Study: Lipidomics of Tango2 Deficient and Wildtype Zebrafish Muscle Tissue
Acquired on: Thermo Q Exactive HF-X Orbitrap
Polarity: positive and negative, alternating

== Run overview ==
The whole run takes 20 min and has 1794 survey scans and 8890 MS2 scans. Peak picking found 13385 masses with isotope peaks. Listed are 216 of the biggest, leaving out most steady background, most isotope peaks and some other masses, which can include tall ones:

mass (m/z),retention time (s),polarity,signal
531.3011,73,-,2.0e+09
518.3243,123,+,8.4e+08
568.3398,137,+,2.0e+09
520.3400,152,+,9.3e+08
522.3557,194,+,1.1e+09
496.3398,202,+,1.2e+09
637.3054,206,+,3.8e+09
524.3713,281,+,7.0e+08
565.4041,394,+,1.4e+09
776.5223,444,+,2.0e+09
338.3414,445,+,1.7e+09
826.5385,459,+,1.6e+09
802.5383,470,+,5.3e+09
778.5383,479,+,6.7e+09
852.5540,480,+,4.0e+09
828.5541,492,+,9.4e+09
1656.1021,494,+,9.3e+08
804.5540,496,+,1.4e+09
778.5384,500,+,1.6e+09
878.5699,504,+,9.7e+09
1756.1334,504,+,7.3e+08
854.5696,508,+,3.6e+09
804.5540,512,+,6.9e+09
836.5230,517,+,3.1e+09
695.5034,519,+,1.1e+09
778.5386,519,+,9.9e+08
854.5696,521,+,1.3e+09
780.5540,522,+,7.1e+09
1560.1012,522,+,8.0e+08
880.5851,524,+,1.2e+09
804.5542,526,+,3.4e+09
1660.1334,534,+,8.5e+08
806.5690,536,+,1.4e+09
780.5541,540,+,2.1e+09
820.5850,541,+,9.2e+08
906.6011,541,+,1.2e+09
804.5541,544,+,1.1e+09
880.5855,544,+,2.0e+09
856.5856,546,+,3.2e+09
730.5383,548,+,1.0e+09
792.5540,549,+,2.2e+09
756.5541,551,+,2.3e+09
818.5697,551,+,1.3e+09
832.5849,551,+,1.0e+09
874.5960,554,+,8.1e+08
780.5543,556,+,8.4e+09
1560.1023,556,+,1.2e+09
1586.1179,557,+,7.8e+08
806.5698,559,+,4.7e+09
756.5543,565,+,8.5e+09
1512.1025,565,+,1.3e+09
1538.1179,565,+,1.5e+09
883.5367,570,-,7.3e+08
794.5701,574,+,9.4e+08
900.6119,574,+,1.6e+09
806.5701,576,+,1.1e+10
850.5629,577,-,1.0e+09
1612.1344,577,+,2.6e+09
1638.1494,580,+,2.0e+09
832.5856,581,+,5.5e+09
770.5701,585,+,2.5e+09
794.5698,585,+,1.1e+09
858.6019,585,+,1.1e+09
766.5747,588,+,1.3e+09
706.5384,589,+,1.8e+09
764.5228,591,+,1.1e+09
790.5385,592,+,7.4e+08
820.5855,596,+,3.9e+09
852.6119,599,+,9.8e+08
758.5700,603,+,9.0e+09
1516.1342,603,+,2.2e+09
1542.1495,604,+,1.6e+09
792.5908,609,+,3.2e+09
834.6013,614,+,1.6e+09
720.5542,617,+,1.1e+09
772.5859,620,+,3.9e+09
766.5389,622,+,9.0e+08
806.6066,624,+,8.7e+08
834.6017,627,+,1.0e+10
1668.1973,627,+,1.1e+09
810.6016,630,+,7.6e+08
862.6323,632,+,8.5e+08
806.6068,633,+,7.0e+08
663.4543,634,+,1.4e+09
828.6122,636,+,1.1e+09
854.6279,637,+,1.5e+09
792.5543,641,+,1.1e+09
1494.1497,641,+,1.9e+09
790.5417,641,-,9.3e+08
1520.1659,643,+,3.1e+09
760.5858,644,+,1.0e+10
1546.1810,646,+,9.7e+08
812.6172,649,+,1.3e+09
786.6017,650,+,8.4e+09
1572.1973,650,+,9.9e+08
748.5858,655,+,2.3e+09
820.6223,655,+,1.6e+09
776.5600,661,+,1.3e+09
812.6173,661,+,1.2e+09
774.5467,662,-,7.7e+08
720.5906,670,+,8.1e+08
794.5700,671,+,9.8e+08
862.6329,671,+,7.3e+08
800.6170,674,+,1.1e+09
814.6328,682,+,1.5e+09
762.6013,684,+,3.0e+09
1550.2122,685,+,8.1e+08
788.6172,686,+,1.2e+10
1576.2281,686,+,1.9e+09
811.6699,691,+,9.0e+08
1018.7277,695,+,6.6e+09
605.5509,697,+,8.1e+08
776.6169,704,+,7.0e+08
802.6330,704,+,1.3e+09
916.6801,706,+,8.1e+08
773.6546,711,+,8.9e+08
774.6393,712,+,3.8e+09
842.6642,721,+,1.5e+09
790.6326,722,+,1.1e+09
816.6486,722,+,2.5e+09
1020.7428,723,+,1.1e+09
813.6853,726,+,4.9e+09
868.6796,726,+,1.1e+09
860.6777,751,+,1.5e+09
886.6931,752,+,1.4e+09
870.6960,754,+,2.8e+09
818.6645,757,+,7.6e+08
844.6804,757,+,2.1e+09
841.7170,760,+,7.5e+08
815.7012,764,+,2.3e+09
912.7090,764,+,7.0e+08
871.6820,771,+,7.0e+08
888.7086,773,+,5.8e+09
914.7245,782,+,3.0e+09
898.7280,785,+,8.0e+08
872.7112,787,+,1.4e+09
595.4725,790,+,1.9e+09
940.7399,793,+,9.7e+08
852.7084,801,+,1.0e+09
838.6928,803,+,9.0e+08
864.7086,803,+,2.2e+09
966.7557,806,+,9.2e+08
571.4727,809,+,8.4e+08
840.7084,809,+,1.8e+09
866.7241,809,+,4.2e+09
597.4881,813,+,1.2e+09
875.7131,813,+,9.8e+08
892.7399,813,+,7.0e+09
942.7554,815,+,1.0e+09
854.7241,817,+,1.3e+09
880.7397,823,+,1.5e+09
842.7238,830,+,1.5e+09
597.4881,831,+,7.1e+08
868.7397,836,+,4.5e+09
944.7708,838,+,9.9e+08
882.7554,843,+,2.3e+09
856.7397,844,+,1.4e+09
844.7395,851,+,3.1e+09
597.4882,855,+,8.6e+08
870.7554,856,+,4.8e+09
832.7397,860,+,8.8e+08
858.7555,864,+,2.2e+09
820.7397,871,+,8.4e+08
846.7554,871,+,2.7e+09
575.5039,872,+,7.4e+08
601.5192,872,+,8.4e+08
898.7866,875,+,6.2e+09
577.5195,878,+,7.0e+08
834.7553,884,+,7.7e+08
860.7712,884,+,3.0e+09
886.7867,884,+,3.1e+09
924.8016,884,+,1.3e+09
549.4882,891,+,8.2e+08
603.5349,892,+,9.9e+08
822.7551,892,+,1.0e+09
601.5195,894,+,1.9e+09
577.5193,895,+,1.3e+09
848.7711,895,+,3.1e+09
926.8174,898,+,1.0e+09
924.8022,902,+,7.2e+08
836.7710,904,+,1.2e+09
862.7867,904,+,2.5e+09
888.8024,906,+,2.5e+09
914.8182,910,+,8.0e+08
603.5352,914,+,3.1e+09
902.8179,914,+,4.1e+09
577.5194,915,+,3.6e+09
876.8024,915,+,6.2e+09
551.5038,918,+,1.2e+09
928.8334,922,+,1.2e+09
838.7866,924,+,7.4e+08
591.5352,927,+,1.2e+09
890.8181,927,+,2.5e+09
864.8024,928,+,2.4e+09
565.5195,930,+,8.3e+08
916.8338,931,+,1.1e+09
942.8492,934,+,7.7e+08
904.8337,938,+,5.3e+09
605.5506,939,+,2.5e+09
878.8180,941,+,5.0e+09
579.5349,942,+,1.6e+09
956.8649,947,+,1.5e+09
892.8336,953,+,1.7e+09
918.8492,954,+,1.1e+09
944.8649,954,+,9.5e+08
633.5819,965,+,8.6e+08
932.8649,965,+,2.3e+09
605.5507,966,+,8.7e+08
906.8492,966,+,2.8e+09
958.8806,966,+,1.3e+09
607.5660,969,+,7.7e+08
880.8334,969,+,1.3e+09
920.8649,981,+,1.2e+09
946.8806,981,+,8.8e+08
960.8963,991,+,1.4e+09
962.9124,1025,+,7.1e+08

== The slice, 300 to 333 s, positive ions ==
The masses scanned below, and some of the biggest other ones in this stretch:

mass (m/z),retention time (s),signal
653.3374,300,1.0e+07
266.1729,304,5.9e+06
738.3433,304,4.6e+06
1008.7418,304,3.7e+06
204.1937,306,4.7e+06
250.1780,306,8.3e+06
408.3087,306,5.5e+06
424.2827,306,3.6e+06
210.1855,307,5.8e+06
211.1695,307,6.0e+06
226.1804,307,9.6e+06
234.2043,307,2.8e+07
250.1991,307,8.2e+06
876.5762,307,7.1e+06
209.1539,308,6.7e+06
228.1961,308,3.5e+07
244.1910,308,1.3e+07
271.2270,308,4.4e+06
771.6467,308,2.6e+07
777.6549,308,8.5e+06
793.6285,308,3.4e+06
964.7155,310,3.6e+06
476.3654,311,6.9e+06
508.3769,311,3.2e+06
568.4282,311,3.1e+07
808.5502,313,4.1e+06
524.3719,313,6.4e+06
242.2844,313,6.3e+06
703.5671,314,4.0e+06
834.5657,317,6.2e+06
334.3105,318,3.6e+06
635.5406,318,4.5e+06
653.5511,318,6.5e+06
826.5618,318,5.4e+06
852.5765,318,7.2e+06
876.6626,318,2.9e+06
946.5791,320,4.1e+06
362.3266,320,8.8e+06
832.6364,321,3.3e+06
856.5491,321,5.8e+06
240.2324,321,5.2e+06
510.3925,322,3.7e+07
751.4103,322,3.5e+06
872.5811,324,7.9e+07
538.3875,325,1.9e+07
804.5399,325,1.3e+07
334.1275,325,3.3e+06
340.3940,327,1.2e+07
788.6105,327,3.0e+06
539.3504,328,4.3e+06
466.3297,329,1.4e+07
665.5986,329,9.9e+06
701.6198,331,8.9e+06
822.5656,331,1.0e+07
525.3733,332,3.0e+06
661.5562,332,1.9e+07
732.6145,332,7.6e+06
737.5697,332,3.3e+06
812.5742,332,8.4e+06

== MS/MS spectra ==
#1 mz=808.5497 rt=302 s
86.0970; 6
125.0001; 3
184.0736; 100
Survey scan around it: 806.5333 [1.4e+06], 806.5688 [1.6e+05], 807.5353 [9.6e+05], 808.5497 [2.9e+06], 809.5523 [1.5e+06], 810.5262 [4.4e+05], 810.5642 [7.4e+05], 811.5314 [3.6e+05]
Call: Best ion formula, uncertain: C45H79NO9P+.
Peak assignments: 86.0970 = C5H12N+; 184.0736 = C5H15NO4P+

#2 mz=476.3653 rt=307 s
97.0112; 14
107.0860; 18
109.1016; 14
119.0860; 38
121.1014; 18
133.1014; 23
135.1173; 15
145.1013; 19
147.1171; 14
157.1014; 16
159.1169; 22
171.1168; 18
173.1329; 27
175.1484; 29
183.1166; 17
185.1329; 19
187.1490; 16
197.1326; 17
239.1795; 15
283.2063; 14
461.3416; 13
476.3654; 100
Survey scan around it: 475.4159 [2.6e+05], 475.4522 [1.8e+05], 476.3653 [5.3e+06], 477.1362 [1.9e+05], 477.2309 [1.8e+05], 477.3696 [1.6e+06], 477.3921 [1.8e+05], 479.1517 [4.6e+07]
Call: By mass alone: 173.1329 C13H17+, 159.1169 C12H15+, 157.1014 C12H13+, 147.1171 C11H15+, 145.1013 C11H13+, 135.1173 C10H15+, 133.1014 C10H13+, 121.1014 C9H13+, 119.0860 C9H11+, 109.1016 C8H13+, 107.0860 C8H11+. Formula: undetermined. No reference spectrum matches.

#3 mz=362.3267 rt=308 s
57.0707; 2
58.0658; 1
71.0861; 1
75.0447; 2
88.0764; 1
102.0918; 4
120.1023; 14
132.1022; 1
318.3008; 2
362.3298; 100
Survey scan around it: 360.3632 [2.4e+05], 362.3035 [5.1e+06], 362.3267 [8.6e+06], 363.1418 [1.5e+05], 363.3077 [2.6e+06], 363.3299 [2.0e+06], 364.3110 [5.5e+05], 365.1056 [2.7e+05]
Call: Ion formula C20H44NO4+; adduct and structure open. Confidence 1.00. Class: Organonitrogen compounds.
Peak assignments: 57.0707 = C4H9+; 58.0658 = C3H8N+; 71.0861 = C5H11+; 75.0447 = C3H7O2+; 88.0764 = C4H10NO+; 102.0918 = C5H12NO+; 120.1023 = C5H14NO2+; 132.1022 = C6H14NO2+; 318.3008 = C18H40NO3+ loss of C2H4O; 362.3298 = C20H44NO4+ precursor

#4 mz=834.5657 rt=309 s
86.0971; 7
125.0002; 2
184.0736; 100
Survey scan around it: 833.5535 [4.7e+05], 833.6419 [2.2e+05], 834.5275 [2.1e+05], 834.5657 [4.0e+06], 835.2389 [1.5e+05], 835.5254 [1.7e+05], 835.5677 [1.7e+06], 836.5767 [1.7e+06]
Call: Best ion formula, uncertain: C47H81NO9P+. Confidence 0.68.
Peak assignments: 86.0971 = C5H12N+; 184.0736 = C5H15NO4P+

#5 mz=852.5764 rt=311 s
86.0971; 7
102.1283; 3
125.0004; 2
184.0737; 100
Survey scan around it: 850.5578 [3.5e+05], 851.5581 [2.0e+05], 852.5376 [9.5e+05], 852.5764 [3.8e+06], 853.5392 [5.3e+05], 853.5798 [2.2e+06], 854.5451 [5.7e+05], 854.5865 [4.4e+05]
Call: Ion formula C47H83NO10P+; adduct and structure open. Confidence 0.98.
Peak assignments: 86.0971 = C5H12N+; 184.0737 = C5H15NO4P+

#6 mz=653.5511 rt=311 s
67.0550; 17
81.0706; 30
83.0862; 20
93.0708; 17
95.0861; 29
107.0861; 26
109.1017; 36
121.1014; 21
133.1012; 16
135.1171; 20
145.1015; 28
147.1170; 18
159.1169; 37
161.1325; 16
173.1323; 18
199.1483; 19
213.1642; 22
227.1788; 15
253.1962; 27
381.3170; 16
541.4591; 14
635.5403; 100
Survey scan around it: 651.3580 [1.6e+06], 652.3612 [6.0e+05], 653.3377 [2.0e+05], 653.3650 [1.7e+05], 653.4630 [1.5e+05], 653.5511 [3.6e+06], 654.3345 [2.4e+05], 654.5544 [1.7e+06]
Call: Best ion formula, uncertain: C43H73O4+. Confidence 0.53.
Peak assignments: 67.0550 = C5H7+; 81.0706 = C6H9+; 83.0862 = C6H11+; 93.0708 = C7H9+; 95.0861 = C7H11+; 107.0861 = C8H11+; 109.1017 = C8H13+; 121.1014 = C9H13+; 133.1012 = C10H13+; 135.1171 = C10H15+; 145.1015 = C11H13+; 147.1170 = C11H15+; 159.1169 = C12H15+; 161.1325 = C12H17+; 173.1323 = C13H17+; 199.1483 = C15H19+; 213.1642 = C16H21+; 253.1962 = C19H25+; 381.3170 = C27H41O+; 635.5403 = C43H71O3+ loss of H2O

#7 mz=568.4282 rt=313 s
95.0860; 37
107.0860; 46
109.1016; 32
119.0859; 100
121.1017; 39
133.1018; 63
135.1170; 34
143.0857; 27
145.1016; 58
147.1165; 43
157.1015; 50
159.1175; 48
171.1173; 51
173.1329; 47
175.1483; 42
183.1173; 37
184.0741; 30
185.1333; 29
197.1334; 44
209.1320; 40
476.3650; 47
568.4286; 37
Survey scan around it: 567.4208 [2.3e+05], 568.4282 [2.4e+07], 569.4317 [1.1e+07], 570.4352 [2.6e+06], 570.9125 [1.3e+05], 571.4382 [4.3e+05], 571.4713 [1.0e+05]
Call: By mass alone: 173.1329 C13H17+, 171.1173 C13H15+, 159.1175 C12H15+, 157.1015 C12H13+, 145.1016 C11H13+, 143.0857 C11H11+, 135.1170 C10H15+, 133.1018 C10H13+, 121.1017 C9H13+, 119.0859 C9H11+, 109.1016 C8H13+, 107.0860 C8H11+, 95.0860 C7H11+. Formula: undetermined. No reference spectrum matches.

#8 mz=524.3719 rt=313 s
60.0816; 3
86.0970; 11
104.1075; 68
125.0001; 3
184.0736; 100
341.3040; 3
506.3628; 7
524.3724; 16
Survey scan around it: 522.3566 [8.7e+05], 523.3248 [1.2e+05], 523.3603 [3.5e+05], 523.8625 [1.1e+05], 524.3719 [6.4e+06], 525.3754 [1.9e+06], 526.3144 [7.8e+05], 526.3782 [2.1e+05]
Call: lysophosphatidylcholine; LPC 18:0; C26H54NO7P; [M+H]+.
Peak assignments: 86.0970 = C5H12N+; 104.1075 = C5H14NO+; 184.0736 = C5H15NO4P+; 506.3628 = C26H53NO6P+ loss of H2O; 524.3724 = C26H55NO7P+ precursor

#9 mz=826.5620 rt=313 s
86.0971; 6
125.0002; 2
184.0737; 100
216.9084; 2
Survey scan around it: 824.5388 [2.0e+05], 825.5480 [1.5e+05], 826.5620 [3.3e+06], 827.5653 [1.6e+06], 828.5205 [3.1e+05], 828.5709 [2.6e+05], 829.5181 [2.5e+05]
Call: Ion formula C45H81NO10P+; adduct and structure open. Confidence 0.99. Class: Glycerophospholipids.
Possible structures for C45H80NO10P [M+H]+ (probability): CCCCCCCCCCCCCCCCC(=O)OC(COC(=O)CCCC=CCC1C=CC(=O)C1C=CC(O)CCCCC)COP(=O)([O-])OCC[N+](C)(C)C (0.11); CCCCCCCCCCCCCCCCC(=O)OCC(COP(=O)([O-])OCC[N+](C)(C)C)OC(=O)CCCC=CCC1C=CC(=O)C1C=CC(O)CCCCC (0.07); other (0.82)
Peak assignments: 86.0971 = C5H12N+; 184.0737 = C5H15NO4P+

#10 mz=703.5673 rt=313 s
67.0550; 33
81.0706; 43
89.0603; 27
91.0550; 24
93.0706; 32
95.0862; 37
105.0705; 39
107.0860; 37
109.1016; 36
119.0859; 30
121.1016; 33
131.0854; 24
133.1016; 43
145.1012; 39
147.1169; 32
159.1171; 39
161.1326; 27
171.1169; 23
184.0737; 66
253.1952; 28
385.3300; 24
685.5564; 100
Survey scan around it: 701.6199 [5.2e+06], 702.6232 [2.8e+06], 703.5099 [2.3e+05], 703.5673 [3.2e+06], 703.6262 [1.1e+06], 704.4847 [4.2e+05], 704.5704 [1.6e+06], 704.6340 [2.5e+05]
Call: Level 4: C47H74O4 | [M+H]+.
Peak assignments: 67.0550 = C5H7+; 81.0706 = C6H9+; 91.0550 = C7H7+; 93.0706 = C7H9+; 95.0862 = C7H11+; 105.0705 = C8H9+; 107.0860 = C8H11+; 109.1016 = C8H13+; 119.0859 = C9H11+; 121.1016 = C9H13+; 131.0854 = C10H11+; 133.1016 = C10H13+; 145.1012 = C11H13+; 147.1169 = C11H15+; 159.1171 = C12H15+; 161.1326 = C12H17+; 171.1169 = C13H15+; 253.1952 = C19H25+; 685.5564 = C47H73O3+ loss of H2O

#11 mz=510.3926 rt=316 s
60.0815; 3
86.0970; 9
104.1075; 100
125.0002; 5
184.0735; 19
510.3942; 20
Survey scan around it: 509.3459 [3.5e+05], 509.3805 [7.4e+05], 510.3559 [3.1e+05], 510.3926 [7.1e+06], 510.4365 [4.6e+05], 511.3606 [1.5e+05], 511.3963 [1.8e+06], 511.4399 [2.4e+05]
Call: LPC O-18:0, C26H56NO6P, [M+H]+ (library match). (ether lysophosphatidylcholine).
Peak assignments: 60.0815 = C3H10N+; 86.0970 = C5H12N+; 104.1075 = C5H14NO+; 125.0002 = C2H6O4P+; 184.0735 = C5H15NO4P+; 510.3942 = C26H57NO6P+ precursor

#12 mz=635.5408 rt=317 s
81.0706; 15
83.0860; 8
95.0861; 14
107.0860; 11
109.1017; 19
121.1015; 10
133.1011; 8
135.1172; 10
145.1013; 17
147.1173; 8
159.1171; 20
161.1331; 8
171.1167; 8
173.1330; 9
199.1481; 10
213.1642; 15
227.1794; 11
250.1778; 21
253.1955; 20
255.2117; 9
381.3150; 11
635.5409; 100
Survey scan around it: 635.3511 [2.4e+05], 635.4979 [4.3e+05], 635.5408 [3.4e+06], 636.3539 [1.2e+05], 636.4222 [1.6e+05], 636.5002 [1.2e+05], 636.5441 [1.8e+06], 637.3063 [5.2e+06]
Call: Elutes with scan 6, which has this ion among its fragments, so it may be a piece formed before the scan. Without that clue: By mass alone: 173.1330 C13H17+, 161.1331 C12H17+, 159.1171 C12H15+, 147.1173 C11H15+, 145.1013 C11H13+, 135.1172 C10H15+, 133.1011 C10H13+, 121.1015 C9H13+, 109.1017 C8H13+, 107.0860 C8H11+, 95.0861 C7H11+, 83.0860 C6H11+, 81.0706 C6H9+. Formula: undetermined. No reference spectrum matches.

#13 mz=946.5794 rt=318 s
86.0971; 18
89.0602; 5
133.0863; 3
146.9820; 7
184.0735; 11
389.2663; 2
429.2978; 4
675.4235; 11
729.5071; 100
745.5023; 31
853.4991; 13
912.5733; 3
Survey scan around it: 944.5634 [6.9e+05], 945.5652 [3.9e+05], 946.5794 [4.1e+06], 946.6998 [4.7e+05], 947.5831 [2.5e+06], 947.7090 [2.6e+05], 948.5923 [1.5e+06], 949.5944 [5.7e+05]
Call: By mass alone: 89.0602 C4H9O2+, 86.0971 C5H12N+. Formula: undetermined. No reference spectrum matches.

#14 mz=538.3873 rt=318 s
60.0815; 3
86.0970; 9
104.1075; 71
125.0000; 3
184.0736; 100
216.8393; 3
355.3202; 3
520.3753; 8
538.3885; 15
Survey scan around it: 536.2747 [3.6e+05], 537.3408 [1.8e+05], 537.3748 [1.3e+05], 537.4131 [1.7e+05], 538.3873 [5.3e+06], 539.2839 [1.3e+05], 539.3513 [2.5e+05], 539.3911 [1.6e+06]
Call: lysophosphatidylcholine; LPC 19:0; C27H56NO7P; [M+H]+.
Peak assignments: 86.0970 = C5H12N+; 104.1075 = C5H14NO+; 184.0736 = C5H15NO4P+; 538.3885 = C27H57NO7P+ precursor

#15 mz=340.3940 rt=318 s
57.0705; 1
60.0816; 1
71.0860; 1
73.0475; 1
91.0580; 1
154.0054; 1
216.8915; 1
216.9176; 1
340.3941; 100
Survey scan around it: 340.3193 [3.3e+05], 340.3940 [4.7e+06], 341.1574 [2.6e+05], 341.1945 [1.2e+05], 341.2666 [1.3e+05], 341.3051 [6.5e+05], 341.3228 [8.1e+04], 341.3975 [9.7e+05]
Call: Best ion formula, uncertain: C23H50N+.

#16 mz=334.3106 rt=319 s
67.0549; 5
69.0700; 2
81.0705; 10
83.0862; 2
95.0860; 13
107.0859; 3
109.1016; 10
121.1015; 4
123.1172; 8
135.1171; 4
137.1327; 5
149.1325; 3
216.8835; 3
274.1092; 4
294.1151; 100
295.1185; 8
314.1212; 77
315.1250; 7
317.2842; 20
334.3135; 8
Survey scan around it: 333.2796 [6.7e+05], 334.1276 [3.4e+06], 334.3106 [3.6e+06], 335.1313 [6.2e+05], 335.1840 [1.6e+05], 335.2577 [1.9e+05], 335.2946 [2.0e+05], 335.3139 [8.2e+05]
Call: Best ion formula, uncertain: C22H40NO+. Some main peaks are unassigned, so the spectrum may be mixed.

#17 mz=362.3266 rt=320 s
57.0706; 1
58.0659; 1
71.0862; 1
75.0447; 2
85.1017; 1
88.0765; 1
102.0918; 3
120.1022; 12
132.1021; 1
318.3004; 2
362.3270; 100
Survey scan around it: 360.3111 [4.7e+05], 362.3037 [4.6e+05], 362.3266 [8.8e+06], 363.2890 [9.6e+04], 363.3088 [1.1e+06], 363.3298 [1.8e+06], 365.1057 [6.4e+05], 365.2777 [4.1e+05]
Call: Ion formula C20H44NO4+; adduct and structure open. Confidence 1.00. Class: Organonitrogen compounds.
Peak assignments: 57.0706 = C4H9+; 58.0659 = C3H8N+; 71.0862 = C5H11+; 75.0447 = C3H7O2+; 85.1017 = C6H13+; 88.0765 = C4H10NO+; 102.0918 = C5H12NO+; 120.1022 = C5H14NO2+; 132.1021 = C6H14NO2+; 318.3004 = C18H40NO3+ loss of C2H4O; 362.3270 = C20H44NO4+ precursor

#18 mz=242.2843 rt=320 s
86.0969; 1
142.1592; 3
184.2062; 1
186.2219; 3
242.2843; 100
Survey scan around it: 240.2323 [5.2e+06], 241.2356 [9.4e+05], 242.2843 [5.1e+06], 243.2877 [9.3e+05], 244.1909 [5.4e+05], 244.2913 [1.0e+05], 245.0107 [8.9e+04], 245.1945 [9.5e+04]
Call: Tentatively Tetrabutylammonium, CCCC[N+](CCCC)(CCCC)CCCC (C16H36N, [M]+). Confidence 0.63. Class: Organonitrogen compounds.
Possible structures for C16H36N [M]+ (probability): Tetrabutylammonium, CCCC[N+](CCCC)(CCCC)CCCC (0.63); other (0.37)
Peak assignments: 86.0969 = C5H12N+ loss of C11H24; 142.1592 = C9H20N+ loss of C7H16; 184.2062 = C12H26N+ loss of C4H10; 186.2219 = C12H28N+ loss of C4H8; 242.2843 = C16H36N+ precursor

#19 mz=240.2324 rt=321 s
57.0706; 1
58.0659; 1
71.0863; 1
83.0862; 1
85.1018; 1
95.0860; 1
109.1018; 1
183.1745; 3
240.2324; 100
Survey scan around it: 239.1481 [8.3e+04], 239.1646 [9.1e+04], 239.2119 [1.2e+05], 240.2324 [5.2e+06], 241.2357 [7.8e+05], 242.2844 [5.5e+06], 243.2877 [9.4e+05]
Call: Ion formula C15H30NO+; adduct and structure open. Confidence 1.00.
Peak assignments: 57.0706 = C4H9+ loss of C11H21NO; 58.0659 = C3H8N+ loss of C12H22O; 71.0863 = C5H11+ loss of C10H19NO; 83.0862 = C6H11+ loss of C9H19NO; 85.1018 = C6H13+ loss of C9H17NO; 95.0860 = C7H11+ loss of C8H19NO; 109.1018 = C8H13+ loss of C7H17NO; 183.1745 = C12H23O+ loss of C3H7N; 240.2324 = C15H30NO+ precursor

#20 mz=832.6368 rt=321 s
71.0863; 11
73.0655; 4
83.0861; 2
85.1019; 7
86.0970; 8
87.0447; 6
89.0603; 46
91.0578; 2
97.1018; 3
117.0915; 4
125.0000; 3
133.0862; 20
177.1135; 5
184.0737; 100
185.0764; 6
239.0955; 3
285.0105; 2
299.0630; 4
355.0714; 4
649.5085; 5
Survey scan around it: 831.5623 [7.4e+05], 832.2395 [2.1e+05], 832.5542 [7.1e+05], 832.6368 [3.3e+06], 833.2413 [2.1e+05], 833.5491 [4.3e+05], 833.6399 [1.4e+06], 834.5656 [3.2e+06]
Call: Likely siloxane background ion. A better scan would help confirm this. Confidence 0.93.

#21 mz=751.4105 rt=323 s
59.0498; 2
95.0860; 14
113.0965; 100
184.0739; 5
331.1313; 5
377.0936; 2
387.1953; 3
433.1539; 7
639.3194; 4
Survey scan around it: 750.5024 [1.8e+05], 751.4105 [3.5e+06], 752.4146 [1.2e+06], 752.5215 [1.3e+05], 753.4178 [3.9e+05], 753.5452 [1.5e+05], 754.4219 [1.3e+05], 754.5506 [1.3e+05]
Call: By mass alone: 113.0965 C7H13O+, 95.0860 C7H11+. Formula: undetermined. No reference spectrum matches.

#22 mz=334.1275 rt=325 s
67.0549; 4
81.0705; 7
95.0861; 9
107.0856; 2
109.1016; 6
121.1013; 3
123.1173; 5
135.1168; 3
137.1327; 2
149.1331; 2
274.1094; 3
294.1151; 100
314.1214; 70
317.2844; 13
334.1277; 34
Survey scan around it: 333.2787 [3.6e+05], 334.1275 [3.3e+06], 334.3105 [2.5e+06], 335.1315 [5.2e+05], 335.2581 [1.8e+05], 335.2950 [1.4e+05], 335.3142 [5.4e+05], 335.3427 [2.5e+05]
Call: Precursor loses HF to 314.1214. By mass alone: 123.1173 C9H15+, 109.1016 C8H13+, 95.0861 C7H11+, 81.0705 C6H9+. Formula: undetermined. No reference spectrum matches.

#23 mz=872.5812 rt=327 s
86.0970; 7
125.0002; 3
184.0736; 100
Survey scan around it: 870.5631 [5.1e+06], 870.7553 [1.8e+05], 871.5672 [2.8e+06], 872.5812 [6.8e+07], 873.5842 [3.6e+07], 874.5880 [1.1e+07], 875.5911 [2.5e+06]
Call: Likely the lipid PC 42:9;O (C50H82NO9P, [M+H]+). Confidence 0.88.
Peak assignments: 86.0970 = C5H12N+; 184.0736 = C5H15NO4P+

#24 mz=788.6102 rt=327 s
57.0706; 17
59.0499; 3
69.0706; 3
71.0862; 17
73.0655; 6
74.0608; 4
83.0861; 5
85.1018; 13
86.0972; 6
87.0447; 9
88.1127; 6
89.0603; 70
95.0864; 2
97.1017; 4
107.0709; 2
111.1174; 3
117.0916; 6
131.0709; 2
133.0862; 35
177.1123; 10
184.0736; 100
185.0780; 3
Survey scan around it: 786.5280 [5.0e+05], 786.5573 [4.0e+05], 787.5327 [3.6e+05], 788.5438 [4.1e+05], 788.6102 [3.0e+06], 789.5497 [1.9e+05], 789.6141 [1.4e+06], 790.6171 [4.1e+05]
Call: By mass alone: 117.0916 C6H13O2+, 89.0603 C4H9O2+, 88.1127 C5H14N+, 87.0447 C4H7O2+, 86.0972 C5H12N+, 85.1018 C6H13+, 73.0655 C4H9O+, 71.0862 C5H11+, 57.0706 C4H9+. Often a marker: 89.0603 (polyethylene glycol unit); isomers are possible. Formula: undetermined. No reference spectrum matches.

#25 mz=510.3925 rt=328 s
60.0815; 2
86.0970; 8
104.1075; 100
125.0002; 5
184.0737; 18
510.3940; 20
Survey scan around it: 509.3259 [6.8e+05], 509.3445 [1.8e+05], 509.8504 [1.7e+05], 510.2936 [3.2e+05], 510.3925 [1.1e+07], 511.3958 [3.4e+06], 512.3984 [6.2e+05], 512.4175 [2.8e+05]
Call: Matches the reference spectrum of LPC O-18:0: C26H56NO6P, ion [M+H]+. Compound class: ether lysophosphatidylcholine.
Peak assignments: 60.0815 = C3H10N+; 86.0970 = C5H12N+; 104.1075 = C5H14NO+; 125.0002 = C2H6O4P+; 184.0737 = C5H15NO4P+; 510.3940 = C26H57NO6P+ precursor

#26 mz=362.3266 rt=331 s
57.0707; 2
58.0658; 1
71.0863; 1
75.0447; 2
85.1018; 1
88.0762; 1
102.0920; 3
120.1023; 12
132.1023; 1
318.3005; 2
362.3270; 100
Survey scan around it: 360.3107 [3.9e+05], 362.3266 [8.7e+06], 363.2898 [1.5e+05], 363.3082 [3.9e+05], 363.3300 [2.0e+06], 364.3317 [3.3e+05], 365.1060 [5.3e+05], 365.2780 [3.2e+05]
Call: Ion formula C20H44NO4+; adduct and structure open. Confidence 1.00. Class: Organonitrogen compounds.
Peak assignments: 57.0707 = C4H9+; 58.0658 = C3H8N+; 71.0863 = C5H11+; 75.0447 = C3H7O2+; 85.1018 = C6H13+; 88.0762 = C4H10NO+; 102.0920 = C5H12NO+; 120.1023 = C5H14NO2+; 132.1023 = C6H14NO2+; 318.3005 = C18H40NO3+ loss of C2H4O; 362.3270 = C20H44NO4+ precursor

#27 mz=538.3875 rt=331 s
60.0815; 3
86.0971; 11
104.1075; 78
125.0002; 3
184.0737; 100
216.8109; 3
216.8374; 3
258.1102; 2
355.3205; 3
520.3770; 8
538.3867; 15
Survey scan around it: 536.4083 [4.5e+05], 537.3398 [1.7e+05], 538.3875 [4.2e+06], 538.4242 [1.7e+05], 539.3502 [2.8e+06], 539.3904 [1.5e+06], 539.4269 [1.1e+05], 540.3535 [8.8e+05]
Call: Lipid: LPC 19:0 (C27H56NO7P, [M+H]+).
Peak assignments: 86.0971 = C5H12N+; 104.1075 = C5H14NO+; 184.0737 = C5H15NO4P+; 520.3770 = C27H55NO6P+ loss of H2O; 538.3867 = C27H57NO7P+ precursor

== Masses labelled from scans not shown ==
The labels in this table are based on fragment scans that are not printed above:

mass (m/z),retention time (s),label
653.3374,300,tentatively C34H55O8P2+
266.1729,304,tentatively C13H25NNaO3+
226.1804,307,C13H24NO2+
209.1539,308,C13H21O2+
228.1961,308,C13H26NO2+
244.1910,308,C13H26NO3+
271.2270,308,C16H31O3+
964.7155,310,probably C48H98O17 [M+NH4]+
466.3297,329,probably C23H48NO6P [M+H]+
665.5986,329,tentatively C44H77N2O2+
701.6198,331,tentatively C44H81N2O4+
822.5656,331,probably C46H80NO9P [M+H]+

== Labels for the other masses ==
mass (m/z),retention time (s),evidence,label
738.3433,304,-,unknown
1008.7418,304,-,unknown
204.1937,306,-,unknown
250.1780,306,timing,probably [M+Na]+ of the molecule that gives 228.1961 (C13H25NO2)
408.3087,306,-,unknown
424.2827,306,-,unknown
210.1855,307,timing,probably [M+H-H2O]+ of the molecule that gives 228.1961 (C13H25NO2)
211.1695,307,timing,probably [M+H-NH3]+ of the molecule that gives 228.1961 (C13H25NO2)
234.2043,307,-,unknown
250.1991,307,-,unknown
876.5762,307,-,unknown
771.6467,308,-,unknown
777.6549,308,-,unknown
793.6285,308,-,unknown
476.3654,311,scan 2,unknown
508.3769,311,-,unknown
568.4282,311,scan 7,unknown
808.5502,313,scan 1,tentatively C45H79NO9P+
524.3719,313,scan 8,"LPC 18:0, C26H54NO7P [M+H]+"
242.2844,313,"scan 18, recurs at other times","tentatively Tetrabutylammonium, C16H36N [M]+, usually a lab contaminant (perhaps background, or a peak's tail)"
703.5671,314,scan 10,probably C47H74O4 [M+H]+
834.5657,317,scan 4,tentatively C47H81NO9P+
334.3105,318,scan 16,tentatively C22H40NO+ (the spectrum may be mixed)
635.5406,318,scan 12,unknown
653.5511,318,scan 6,tentatively C43H73O4+
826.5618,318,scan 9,C45H81NO10P+
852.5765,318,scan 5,C47H83NO10P+
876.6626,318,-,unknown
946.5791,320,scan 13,unknown
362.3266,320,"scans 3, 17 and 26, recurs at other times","C20H44NO4+ (perhaps background, or a peak's tail)"
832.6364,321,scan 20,probably a siloxane background ion
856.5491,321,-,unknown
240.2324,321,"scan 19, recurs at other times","C15H30NO+ (perhaps background, or a peak's tail)"
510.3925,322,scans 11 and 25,"putatively LPC O-18:0, C26H56NO6P [M+H]+"
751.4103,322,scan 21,unknown
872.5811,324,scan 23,"likely PC 42:9;O, C50H82NO9P [M+H]+"
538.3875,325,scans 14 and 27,"LPC 19:0, C27H56NO7P [M+H]+"
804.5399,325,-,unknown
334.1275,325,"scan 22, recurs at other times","unknown (perhaps background, or a peak's tail)"
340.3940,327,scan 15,tentatively C23H50N+
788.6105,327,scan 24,unknown
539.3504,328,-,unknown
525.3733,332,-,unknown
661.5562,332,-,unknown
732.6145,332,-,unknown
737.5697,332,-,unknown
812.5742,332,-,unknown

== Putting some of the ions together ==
- At 308 s, 4 masses probably come from one molecule, C13H25NO2: 228.1961 [M+H]+, 250.1780 [M+Na]+, 210.1855 [M+H-H2O]+ and 211.1695 [M+H-NH3]+.